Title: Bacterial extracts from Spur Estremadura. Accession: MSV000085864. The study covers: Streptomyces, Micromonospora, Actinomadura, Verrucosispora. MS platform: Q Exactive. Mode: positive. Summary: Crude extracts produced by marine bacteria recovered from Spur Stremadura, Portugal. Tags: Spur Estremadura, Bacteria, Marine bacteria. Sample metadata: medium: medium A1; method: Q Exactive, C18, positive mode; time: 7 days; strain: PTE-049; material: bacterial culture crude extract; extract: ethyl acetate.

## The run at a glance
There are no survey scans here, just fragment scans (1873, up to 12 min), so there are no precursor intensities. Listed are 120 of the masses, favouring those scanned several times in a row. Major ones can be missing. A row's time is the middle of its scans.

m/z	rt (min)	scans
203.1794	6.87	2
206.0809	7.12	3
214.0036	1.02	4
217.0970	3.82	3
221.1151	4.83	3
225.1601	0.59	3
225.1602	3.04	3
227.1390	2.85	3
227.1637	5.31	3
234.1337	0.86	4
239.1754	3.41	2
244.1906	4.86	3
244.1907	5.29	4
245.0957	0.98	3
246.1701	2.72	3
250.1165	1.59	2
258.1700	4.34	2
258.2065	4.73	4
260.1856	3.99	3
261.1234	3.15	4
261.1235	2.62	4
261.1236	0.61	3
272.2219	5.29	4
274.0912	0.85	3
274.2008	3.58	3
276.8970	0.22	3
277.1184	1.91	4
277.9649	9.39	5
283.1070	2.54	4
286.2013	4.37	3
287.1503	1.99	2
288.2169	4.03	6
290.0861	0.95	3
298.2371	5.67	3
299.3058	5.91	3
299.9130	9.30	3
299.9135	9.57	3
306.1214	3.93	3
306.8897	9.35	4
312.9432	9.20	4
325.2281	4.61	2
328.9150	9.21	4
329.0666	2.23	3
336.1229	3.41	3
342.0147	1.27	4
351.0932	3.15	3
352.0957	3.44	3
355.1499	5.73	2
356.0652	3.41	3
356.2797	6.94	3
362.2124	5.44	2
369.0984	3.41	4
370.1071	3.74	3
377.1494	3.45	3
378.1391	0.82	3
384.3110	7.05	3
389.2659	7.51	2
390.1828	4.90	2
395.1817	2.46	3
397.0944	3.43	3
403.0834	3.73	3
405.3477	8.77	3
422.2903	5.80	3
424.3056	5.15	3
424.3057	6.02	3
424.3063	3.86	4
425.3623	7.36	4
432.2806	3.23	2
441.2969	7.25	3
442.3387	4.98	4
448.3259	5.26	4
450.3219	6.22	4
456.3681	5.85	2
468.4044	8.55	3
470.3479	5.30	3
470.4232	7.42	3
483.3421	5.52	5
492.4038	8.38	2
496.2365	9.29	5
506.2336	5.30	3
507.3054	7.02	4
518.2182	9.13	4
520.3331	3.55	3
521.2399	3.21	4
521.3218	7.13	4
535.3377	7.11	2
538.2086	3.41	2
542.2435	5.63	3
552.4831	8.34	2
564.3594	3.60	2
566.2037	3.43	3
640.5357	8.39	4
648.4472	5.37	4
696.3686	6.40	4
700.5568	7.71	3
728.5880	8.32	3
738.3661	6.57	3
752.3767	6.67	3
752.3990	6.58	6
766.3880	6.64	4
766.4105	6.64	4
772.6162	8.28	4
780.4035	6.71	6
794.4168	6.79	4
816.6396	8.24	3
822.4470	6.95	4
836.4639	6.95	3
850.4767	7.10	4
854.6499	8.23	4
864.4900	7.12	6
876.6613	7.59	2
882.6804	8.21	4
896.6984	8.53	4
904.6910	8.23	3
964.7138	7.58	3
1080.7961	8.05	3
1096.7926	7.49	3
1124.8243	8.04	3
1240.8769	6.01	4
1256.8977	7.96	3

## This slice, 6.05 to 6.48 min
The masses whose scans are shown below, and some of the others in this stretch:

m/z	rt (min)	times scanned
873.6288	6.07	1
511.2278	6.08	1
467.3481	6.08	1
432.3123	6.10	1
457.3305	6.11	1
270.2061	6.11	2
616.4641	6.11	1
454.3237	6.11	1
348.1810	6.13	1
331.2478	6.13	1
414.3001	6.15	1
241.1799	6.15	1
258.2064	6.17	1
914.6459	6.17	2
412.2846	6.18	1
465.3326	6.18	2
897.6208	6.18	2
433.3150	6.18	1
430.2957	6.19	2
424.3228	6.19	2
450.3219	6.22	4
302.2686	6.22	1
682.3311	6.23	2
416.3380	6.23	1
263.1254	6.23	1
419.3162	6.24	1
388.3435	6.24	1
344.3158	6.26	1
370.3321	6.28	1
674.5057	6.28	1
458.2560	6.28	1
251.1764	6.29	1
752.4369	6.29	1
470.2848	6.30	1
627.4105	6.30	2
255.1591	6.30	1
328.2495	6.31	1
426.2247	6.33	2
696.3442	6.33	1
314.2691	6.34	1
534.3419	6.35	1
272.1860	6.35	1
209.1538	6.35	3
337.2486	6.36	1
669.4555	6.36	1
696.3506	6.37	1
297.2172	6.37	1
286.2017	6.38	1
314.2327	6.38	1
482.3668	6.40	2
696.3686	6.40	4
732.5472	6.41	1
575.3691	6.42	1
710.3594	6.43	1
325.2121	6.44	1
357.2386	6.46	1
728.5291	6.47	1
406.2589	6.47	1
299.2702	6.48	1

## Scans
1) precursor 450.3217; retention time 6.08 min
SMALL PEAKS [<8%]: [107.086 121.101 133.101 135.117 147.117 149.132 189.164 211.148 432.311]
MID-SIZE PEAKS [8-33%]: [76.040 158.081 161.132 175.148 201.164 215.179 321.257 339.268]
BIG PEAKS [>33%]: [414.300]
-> [M+H]+ of Glycoursodeoxycholic acid (C26H43NO5); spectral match. N(CC(=O)O)C(=O)CCC(C)C1CCC2C3C(O)CC4CC(O)CCC4(C)C3CCC12C The isomer glycodeoxycholic acid (CC(CCC(=O)NCC(=O)O)C1CCC2C3CCC4CC(O)CCC4(C)C3CC(O)C12C) fits about as well.
Peak formulas, by exact mass: 76.040 C2H6NO2+; 107.086 C8H11+; 121.101 C9H13+; 133.101 C10H13+; 135.117 C10H15+; 147.117 C11H15+; 149.132 C11H17+; 158.081 C7H12NO3+; 161.132 C12H17+; 175.148 C13H19+; 189.164 C14H21+; 201.164 C15H21+; 211.148 C16H19+; 215.179 C16H23+; 321.257 C24H33+; 339.268 C24H35O+; 414.300 C26H40NO3+; 432.311 C26H42NO4+

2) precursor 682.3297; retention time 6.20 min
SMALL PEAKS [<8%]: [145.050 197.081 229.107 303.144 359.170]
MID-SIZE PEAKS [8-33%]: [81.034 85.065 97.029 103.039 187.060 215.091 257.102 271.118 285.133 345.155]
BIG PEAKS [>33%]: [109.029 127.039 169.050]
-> Small ions: 127.039 C6H7O3+, 109.029 C6H5O2+, 103.039 C4H7O3+, 97.029 C5H5O2+, 85.065 C5H9O+, 81.034 C5H5O+.

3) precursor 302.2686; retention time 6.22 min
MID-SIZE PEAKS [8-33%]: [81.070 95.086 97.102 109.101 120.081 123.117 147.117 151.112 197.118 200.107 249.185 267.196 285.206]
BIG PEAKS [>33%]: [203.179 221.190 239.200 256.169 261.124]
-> Best ion formula, uncertain: C17H36NO3+. Confidence 0.59.
Peak formulas, by exact mass: 81.070 C6H9+; 95.086 C7H11+; 97.102 C7H13+; 109.101 C8H13+; 120.081 C8H10N+; 123.117 C9H15+; 147.117 C11H15+; 151.112 C10H15O+; 203.179 C15H23+; 221.190 C15H25O+; 239.200 C15H27O2+
Possible structures for C17H32O3 [M+NH4]+ (probability): ethyl 3-(4,8-dimethylnonyl)-3-methyloxirane-2-carboxylate, CCOC(=O)C1OC1(C)CCCC(C)CCCC(C)C 0.06; ethyl 3-(2,2-dimethyloxan-4-yl)-6-methylheptanoate, CCOC(=O)CC(CCC(C)C)C1CCOC(C)(C)C1 0.04; something else 0.90

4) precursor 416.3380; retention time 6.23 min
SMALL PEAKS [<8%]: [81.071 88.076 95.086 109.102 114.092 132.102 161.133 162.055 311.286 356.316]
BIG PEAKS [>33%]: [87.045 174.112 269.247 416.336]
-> Ion formula C23H46NO5+; adduct and structure open. Confidence 0.99.
Peak formulas, by exact mass: 87.045 C4H7O2+; 88.076 C4H10NO+; 132.102 C6H14NO2+; 174.112 C8H16NO3+; 269.247 C17H33O2+; 356.316 C21H42NO3+; 416.336 C23H46NO5+ precursor
Possible structures for C23H45NO5 [M+H]+ (probability): CCCCCCCCCCCCCCC(=O)OCCN(CCO)CCOC(C)=O (in silico) 0.13; something else 0.87

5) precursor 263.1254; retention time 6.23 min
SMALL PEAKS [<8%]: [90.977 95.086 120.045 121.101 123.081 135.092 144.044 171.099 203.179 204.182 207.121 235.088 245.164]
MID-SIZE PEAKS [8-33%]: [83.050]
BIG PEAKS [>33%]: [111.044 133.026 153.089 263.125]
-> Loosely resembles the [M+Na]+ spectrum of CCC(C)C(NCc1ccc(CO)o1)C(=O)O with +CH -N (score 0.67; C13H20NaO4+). Small ions: 111.044 C6H7O2+, 83.050 C5H7O+.

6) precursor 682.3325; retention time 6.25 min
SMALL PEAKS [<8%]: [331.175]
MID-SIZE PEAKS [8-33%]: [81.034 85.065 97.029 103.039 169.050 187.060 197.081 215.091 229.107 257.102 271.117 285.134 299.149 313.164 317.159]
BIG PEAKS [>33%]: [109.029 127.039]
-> Formula candidates: C36H48N3O10+, score 0.09. Small ions: 127.039 C6H7O3+, 109.029 C6H5O2+, 103.039 C4H7O3+, 97.029 C5H5O2+, 85.065 C5H9O+, 81.034 C5H5O+.

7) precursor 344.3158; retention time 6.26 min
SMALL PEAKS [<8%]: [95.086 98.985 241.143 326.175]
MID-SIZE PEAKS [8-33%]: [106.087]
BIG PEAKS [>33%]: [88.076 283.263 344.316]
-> Tentatively N,N-bis(2-hydroxyethyl)hexadecanamide, CCCCCCCCCCCCCCCC(=O)N(CCO)CCO or a related isomer (C20H41NO3, [M+H]+). Confidence 0.63. Likely class: Fatty Acyls.
Peak formulas, by exact mass: 88.076 C4H10NO+; 106.087 C4H12NO2+; 283.263 C18H35O2+; 344.316 C20H42NO3+ precursor

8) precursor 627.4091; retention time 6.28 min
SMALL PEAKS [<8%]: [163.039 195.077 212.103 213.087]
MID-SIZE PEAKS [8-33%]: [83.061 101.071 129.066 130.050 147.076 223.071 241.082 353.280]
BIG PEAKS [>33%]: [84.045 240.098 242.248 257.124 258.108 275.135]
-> C30H55N6O8+; most likely C30H54N6O8 as [M+H]+. No structure assigned. Confidence 0.93. Likely class: Polypeptides.
Peak formulas, by exact mass: 83.061 C4H7N2+; 84.045 C4H6NO+; 101.071 C4H9N2O+; 129.066 C5H9N2O2+; 130.050 C5H8NO3+; 147.076 C5H11N2O3+; 163.039 C9H7O3+; 195.077 C9H11N2O3+; 212.103 C9H14N3O3+; 213.087 C9H13N2O4+; 223.071 C10H11N2O4+; 240.098 C10H14N3O4+; 241.082 C10H13N2O5+; 242.248 C15H32NO+; 258.108 C10H16N3O5+; 275.135 C10H19N4O5+; 353.280 C20H37N2O3+

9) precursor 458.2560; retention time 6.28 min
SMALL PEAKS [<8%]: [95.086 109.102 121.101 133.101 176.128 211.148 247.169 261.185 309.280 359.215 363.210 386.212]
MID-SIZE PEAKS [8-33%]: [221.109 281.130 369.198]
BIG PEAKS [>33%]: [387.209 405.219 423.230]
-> Small ions: 133.101 C10H13+, 121.101 C9H13+, 95.086 C7H11+.

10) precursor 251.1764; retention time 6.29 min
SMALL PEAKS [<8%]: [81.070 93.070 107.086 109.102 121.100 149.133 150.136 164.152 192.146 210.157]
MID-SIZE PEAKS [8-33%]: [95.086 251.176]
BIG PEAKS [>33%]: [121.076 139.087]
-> Formula candidates: C14H23N2O2+, score 0.10. Small ions: 139.087 C7H11N2O+, 121.076 C7H9N2+, 95.086 C7H11+.

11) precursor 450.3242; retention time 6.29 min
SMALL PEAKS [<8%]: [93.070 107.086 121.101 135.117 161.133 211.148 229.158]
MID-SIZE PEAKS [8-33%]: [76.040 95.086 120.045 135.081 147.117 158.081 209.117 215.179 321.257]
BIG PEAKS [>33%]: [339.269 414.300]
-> [M+H]+ of C26H43NO5: Glycoursodeoxycholic acid, CC(CCC(=O)NCC(=O)O)C1CCC2C3C(O)CC4CC(O)CCC4(C)C3CCC12C, or an isomer much like it. Confidence 0.96.
Peak formulas, by exact mass: 76.040 C2H6NO2+; 93.070 C7H9+; 95.086 C7H11+; 107.086 C8H11+; 120.045 C7H6NO+; 121.101 C9H13+; 135.081 C9H11O+; 135.117 C10H15+; 147.117 C11H15+; 158.081 C7H12NO3+; 161.133 C12H17+; 209.117 C12H17O3+; 211.148 C16H19+; 215.179 C16H23+; 229.158 C16H21O+; 321.257 C24H33+; 339.269 C24H35O+; 414.300 C26H40NO3+

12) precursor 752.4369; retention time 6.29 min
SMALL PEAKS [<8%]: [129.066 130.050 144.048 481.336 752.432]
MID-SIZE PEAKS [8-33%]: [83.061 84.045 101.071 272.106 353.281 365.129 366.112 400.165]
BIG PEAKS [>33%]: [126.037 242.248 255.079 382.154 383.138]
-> Formula candidates: C35H66N3O12S+, score 0.09. Small ions: 130.050 C5H8NO3+, 129.066 C5H9N2O2+, 101.071 C4H9N2O+, 84.045 C4H6NO+, 83.061 C4H7N2+. Possible markers: 84.045 (glutamate or glutamine fragment).

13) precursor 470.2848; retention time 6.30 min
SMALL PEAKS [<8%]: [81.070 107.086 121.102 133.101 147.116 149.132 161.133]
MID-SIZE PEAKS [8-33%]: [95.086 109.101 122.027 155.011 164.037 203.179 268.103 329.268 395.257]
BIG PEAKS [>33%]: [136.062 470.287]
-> Small ions: 161.133 C12H17+, 149.132 C11H17+, 147.116 C11H15+, 136.062 C5H6N5+, 133.101 C10H13+, 121.102 C9H13+, 109.101 C8H13+, 107.086 C8H11+, 81.070 C6H9+. Possible markers: 136.062 (protonated adenine).

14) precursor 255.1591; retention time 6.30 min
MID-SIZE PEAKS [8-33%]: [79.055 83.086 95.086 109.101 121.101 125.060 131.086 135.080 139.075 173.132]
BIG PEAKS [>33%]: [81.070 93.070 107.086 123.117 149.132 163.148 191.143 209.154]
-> Ion formula C14H23O4+; adduct and structure open. Confidence 1.00.
Peak formulas, by exact mass: 79.055 C6H7+; 81.070 C6H9+; 83.086 C6H11+; 93.070 C7H9+; 95.086 C7H11+; 107.086 C8H11+; 109.101 C8H13+; 121.101 C9H13+; 123.117 C9H15+; 125.060 C7H9O2+; 131.086 C10H11+; 135.080 C9H11O+; 139.075 C8H11O2+; 149.132 C11H17+; 163.148 C12H19+; 173.132 C13H17+; 191.143 C13H19O+; 209.154 C13H21O2+

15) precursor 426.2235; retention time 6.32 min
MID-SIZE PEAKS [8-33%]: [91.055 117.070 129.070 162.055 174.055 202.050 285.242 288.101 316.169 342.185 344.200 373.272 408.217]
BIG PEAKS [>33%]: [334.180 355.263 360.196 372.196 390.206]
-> Small ions: 129.070 C10H9+, 117.070 C9H9+, 91.055 C7H7+. Possible markers: 91.055 (benzyl or tropylium).

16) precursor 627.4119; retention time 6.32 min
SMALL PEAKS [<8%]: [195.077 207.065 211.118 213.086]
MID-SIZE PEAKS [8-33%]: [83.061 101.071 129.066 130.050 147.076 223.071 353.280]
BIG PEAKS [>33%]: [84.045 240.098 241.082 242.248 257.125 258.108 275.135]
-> Small ions: 147.076 C5H11N2O3+, 130.050 C5H8NO3+, 129.066 C5H9N2O2+, 101.071 C4H9N2O+, 84.045 C4H6NO+, 83.061 C4H7N2+. Possible markers: 84.045 (glutamate or glutamine fragment).

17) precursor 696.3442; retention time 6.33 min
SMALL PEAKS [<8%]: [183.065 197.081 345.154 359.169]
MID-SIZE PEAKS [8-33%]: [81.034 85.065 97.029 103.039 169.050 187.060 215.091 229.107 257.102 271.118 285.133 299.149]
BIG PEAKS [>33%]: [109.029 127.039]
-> Best ion formula, uncertain: C31H54NO16+. Confidence 0.59.
Peak formulas, by exact mass: 81.034 C5H5O+; 85.065 C5H9O+; 97.029 C5H5O2+; 103.039 C4H7O3+; 109.029 C6H5O2+; 127.039 C6H7O3+; 169.050 C8H9O4+; 183.065 C9H11O4+; 187.060 C8H11O5+; 197.081 C10H13O4+; 215.091 C10H15O5+; 229.107 C11H17O5+; 257.102 C12H17O6+; 271.118 C13H19O6+; 285.133 C14H21O6+; 299.149 C15H23O6+; 345.154 C16H25O8+; 359.169 C17H27O8+
Possible structures for C31H50O16 [M+NH4]+ (probability): O-acyl sugar AS14, CCCC(C)C(=O)OC1C(COC(C)=O)OC(OC2(CO)OC(CO)C(OC(C)=O)C2O)C(OC(=O)C(C)C)C1OC(=O)C(C)CC 0.10; something else 0.90

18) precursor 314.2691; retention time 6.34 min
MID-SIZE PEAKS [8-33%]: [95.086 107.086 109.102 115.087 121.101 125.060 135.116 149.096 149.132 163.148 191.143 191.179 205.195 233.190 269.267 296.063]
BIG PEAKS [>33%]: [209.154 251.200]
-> C18H36NO3+; most likely C18H32O3 as [M+NH4]+. No structure assigned. Confidence 0.96.
Peak formulas, by exact mass: 95.086 C7H11+; 107.086 C8H11+; 109.102 C8H13+; 121.101 C9H13+; 125.060 C7H9O2+; 135.116 C10H15+; 149.096 C10H13O+; 149.132 C11H17+; 163.148 C12H19+; 205.195 C15H25+; 233.190 C16H25O+; 251.200 C16H27O2+

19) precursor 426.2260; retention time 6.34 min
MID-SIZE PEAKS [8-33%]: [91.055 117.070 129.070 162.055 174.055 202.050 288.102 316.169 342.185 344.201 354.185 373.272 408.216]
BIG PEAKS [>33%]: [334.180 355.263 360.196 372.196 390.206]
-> Formula candidates: C25H32NO5+, score 0.61; C17H36N3O7S+, score 0.19. If C25H32NO5+: peaks explained: 408.216 C25H30NO4+, 390.206 C25H28NO3+, 372.196 C25H26NO2+, 360.196 C24H26NO2+, 354.185 C25H24NO+, 344.201 C24H26NO+, 342.185 C24H24NO+, 334.180 C22H24NO2+, 316.169 C22H22NO+, 202.050 C11H8NO3+, 174.055 C10H8NO2+, 162.055 C9H8NO2+, 129.070 C10H9+, 117.070 C9H9+, 91.055 C7H7+. Losses from the precursor: H2O to 408.216, 2 H2O to 390.206, 3 H2O to 372.196.

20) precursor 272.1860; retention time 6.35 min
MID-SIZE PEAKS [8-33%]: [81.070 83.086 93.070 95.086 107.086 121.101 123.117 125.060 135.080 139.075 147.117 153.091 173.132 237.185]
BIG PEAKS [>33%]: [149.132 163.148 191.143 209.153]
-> Ion formula C14H26NO4+; adduct and structure open. Confidence 1.00.
Peak formulas, by exact mass: 81.070 C6H9+; 83.086 C6H11+; 93.070 C7H9+; 95.086 C7H11+; 107.086 C8H11+; 121.101 C9H13+; 123.117 C9H15+; 125.060 C7H9O2+; 135.080 C9H11O+; 139.075 C8H11O2+; 147.117 C11H15+; 149.132 C11H17+; 153.091 C9H13O2+; 163.148 C12H19+; 173.132 C13H17+; 191.143 C13H19O+; 209.153 C13H21O2+

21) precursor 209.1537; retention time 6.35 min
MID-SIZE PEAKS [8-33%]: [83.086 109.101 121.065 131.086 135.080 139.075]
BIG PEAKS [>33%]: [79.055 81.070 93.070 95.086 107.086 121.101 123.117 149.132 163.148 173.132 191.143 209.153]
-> Ion formula C13H21O2+; adduct and structure open. Confidence 1.00.
Peak formulas, by exact mass: 79.055 C6H7+; 81.070 C6H9+; 83.086 C6H11+; 93.070 C7H9+; 95.086 C7H11+; 107.086 C8H11+; 109.101 C8H13+; 121.065 C8H9O+; 121.101 C9H13+; 123.117 C9H15+; 131.086 C10H11+; 135.080 C9H11O+; 139.075 C8H11O2+; 149.132 C11H17+; 163.148 C12H19+; 173.132 C13H17+; 191.143 C13H19O+; 209.153 C13H21O2+ precursor

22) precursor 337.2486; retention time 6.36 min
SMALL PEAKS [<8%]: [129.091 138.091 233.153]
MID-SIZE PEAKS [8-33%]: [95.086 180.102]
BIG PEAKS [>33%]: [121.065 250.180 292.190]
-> Best ion formula, uncertain: C19H33N2O3+. Confidence 0.86.
Peak formulas, by exact mass: 95.086 C7H11+; 121.065 C8H9O+; 138.091 C8H12NO+; 180.102 C10H14NO2+; 250.180 C15H24NO2+; 292.190 C17H26NO3+

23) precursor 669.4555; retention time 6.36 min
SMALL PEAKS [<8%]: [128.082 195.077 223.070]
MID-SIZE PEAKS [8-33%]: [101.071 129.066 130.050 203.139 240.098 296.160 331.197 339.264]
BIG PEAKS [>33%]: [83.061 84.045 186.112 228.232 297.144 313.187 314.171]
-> Small ions: 130.050 C5H8NO3+, 129.066 C5H9N2O2+, 101.071 C4H9N2O+, 84.045 C4H6NO+, 83.061 C4H7N2+. Possible markers: 84.045 (glutamate or glutamine fragment).

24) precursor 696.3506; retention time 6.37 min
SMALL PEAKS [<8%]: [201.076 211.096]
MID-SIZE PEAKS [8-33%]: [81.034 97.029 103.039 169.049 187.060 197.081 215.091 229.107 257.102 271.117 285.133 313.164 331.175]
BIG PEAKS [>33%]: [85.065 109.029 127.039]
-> Small ions: 127.039 C6H7O3+, 109.029 C6H5O2+, 103.039 C4H7O3+, 97.029 C5H5O2+, 85.065 C5H9O+, 81.034 C5H5O+.

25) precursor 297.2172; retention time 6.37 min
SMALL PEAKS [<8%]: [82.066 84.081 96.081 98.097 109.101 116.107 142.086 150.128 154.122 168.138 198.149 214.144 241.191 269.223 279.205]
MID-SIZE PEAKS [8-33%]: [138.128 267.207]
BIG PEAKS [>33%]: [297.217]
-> Ion formula C16H29N2O3+; adduct and structure open. Confidence 0.95.
Peak formulas, by exact mass: 82.066 C5H8N+; 84.081 C5H10N+; 96.081 C6H10N+; 98.097 C6H12N+; 109.101 C8H13+; 116.107 C6H14NO+; 138.128 C9H16N+; 142.086 C7H12NO2+; 150.128 C10H16N+; 154.122 C9H16NO+; 168.138 C10H18NO+; 198.149 C11H20NO2+; 214.144 C11H20NO3+; 241.191 C13H25N2O2+; 267.207 C15H27N2O2+; 269.223 C15H29N2O2+; 297.217 C16H29N2O3+ precursor

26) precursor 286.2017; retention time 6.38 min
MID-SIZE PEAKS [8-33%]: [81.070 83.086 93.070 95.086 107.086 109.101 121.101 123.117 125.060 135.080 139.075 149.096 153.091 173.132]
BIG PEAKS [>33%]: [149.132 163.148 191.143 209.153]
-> Ion formula C15H28NO4+; adduct and structure open. Confidence 1.00.
Peak formulas, by exact mass: 81.070 C6H9+; 83.086 C6H11+; 93.070 C7H9+; 95.086 C7H11+; 107.086 C8H11+; 109.101 C8H13+; 121.101 C9H13+; 123.117 C9H15+; 125.060 C7H9O2+; 135.080 C9H11O+; 139.075 C8H11O2+; 149.096 C10H13O+; 149.132 C11H17+; 153.091 C9H13O2+; 163.148 C12H19+; 173.132 C13H17+; 191.143 C13H19O+; 209.153 C13H21O2+

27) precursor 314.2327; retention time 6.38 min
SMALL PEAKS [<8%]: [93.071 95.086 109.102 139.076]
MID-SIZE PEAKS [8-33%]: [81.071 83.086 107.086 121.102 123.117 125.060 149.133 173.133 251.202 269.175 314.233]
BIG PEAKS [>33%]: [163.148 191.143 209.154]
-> C17H32NO4+; most likely C17H28O4 as [M+NH4]+. No structure assigned. Confidence 0.99.
Peak formulas, by exact mass: 81.071 C6H9+; 83.086 C6H11+; 93.071 C7H9+; 95.086 C7H11+; 107.086 C8H11+; 109.102 C8H13+; 121.102 C9H13+; 123.117 C9H15+; 125.060 C7H9O2+; 139.076 C8H11O2+; 149.133 C11H17+; 163.148 C12H19+; 209.154 C13H21O2+; 251.202 C16H27O2+; 269.175 C15H25O4+; 314.233 C17H32NO4+ precursor

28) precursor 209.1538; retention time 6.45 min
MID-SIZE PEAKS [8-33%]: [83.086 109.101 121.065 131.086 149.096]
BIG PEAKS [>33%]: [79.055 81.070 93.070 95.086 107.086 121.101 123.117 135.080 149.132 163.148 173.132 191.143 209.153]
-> Ion formula C13H21O2+; adduct and structure open. Confidence 1.00.
Peak formulas, by exact mass: 79.055 C6H7+; 81.070 C6H9+; 83.086 C6H11+; 93.070 C7H9+; 95.086 C7H11+; 107.086 C8H11+; 109.101 C8H13+; 121.065 C8H9O+; 121.101 C9H13+; 123.117 C9H15+; 131.086 C10H11+; 135.080 C9H11O+; 149.096 C10H13O+; 149.132 C11H17+; 163.148 C12H19+; 173.132 C13H17+; 191.143 C13H19O+; 209.153 C13H21O2+ precursor

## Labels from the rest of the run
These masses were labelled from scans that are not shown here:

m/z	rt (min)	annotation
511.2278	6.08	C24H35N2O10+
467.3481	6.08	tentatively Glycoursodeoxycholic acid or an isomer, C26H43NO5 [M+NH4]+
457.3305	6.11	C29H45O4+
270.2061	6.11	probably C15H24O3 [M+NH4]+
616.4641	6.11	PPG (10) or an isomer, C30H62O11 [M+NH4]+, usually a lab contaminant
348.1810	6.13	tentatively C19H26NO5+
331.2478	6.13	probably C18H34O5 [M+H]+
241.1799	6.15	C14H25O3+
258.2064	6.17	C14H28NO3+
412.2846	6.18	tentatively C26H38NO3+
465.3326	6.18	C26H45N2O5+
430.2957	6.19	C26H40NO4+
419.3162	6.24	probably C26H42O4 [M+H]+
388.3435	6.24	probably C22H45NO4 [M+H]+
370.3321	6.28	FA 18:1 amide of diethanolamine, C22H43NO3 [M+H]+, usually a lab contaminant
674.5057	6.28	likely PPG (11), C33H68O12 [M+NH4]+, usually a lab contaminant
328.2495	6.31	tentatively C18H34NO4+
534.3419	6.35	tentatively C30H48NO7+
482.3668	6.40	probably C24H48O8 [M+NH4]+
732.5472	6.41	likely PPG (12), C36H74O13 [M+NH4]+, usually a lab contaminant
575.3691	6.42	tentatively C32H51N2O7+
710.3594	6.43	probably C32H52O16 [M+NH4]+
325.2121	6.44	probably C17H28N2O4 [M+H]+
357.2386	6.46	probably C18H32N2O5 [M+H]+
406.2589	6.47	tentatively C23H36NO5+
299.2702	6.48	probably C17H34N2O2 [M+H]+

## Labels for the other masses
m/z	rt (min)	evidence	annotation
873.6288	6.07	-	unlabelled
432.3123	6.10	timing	probably [M+H-H2O]+ of the molecule that gives 467.3481 (tentatively Glycoursodeoxycholic acid or an isomer)
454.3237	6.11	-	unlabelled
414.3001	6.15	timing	probably [M+H-2H2O]+ of the molecule that gives 450.3219 (putatively Glycoursodeoxycholic acid or an isomer)
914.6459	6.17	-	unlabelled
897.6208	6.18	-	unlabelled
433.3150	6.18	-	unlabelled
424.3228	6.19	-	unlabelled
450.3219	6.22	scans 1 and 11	putatively Glycoursodeoxycholic acid or an isomer, C26H43NO5 [M+H]+
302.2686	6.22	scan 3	tentatively C17H36NO3+
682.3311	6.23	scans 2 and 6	unlabelled
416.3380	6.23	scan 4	C23H46NO5+
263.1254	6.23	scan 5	unlabelled
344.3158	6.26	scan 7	tentatively N,N-bis(2-hydroxyethyl)hexadecanamide or an isomer, C20H41NO3 [M+H]+, usually a lab contaminant
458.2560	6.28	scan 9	unlabelled
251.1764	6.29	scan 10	unlabelled
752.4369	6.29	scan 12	unlabelled
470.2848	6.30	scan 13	unlabelled
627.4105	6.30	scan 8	probably C30H54N6O8 [M+H]+
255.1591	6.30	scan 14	C14H23O4+
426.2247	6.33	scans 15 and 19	unlabelled
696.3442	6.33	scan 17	tentatively C31H54NO16+
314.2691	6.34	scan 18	probably C18H32O3 [M+NH4]+
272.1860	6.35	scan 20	C14H26NO4+
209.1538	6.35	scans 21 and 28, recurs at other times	C13H21O2+ (perhaps background, or a peak's tail)
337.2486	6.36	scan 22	tentatively C19H33N2O3+
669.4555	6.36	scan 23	unlabelled
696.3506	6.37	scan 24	unlabelled
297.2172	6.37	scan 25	C16H29N2O3+
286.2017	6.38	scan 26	C15H28NO4+
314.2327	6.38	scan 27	probably C17H28O4 [M+NH4]+
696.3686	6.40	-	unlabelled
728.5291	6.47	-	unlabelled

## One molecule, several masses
- At 6.08 min, 2 masses probably come from one molecule, tentatively Glycoursodeoxycholic acid or an isomer (C26H43NO5): 467.3481 [M+NH4]+ and 432.3123 [M+H-H2O]+.
- At 6.22 min, 2 masses probably come from one molecule, putatively Glycoursodeoxycholic acid or an isomer (C26H43NO5): 450.3219 [M+H]+ and 414.3001 [M+H-2H2O]+.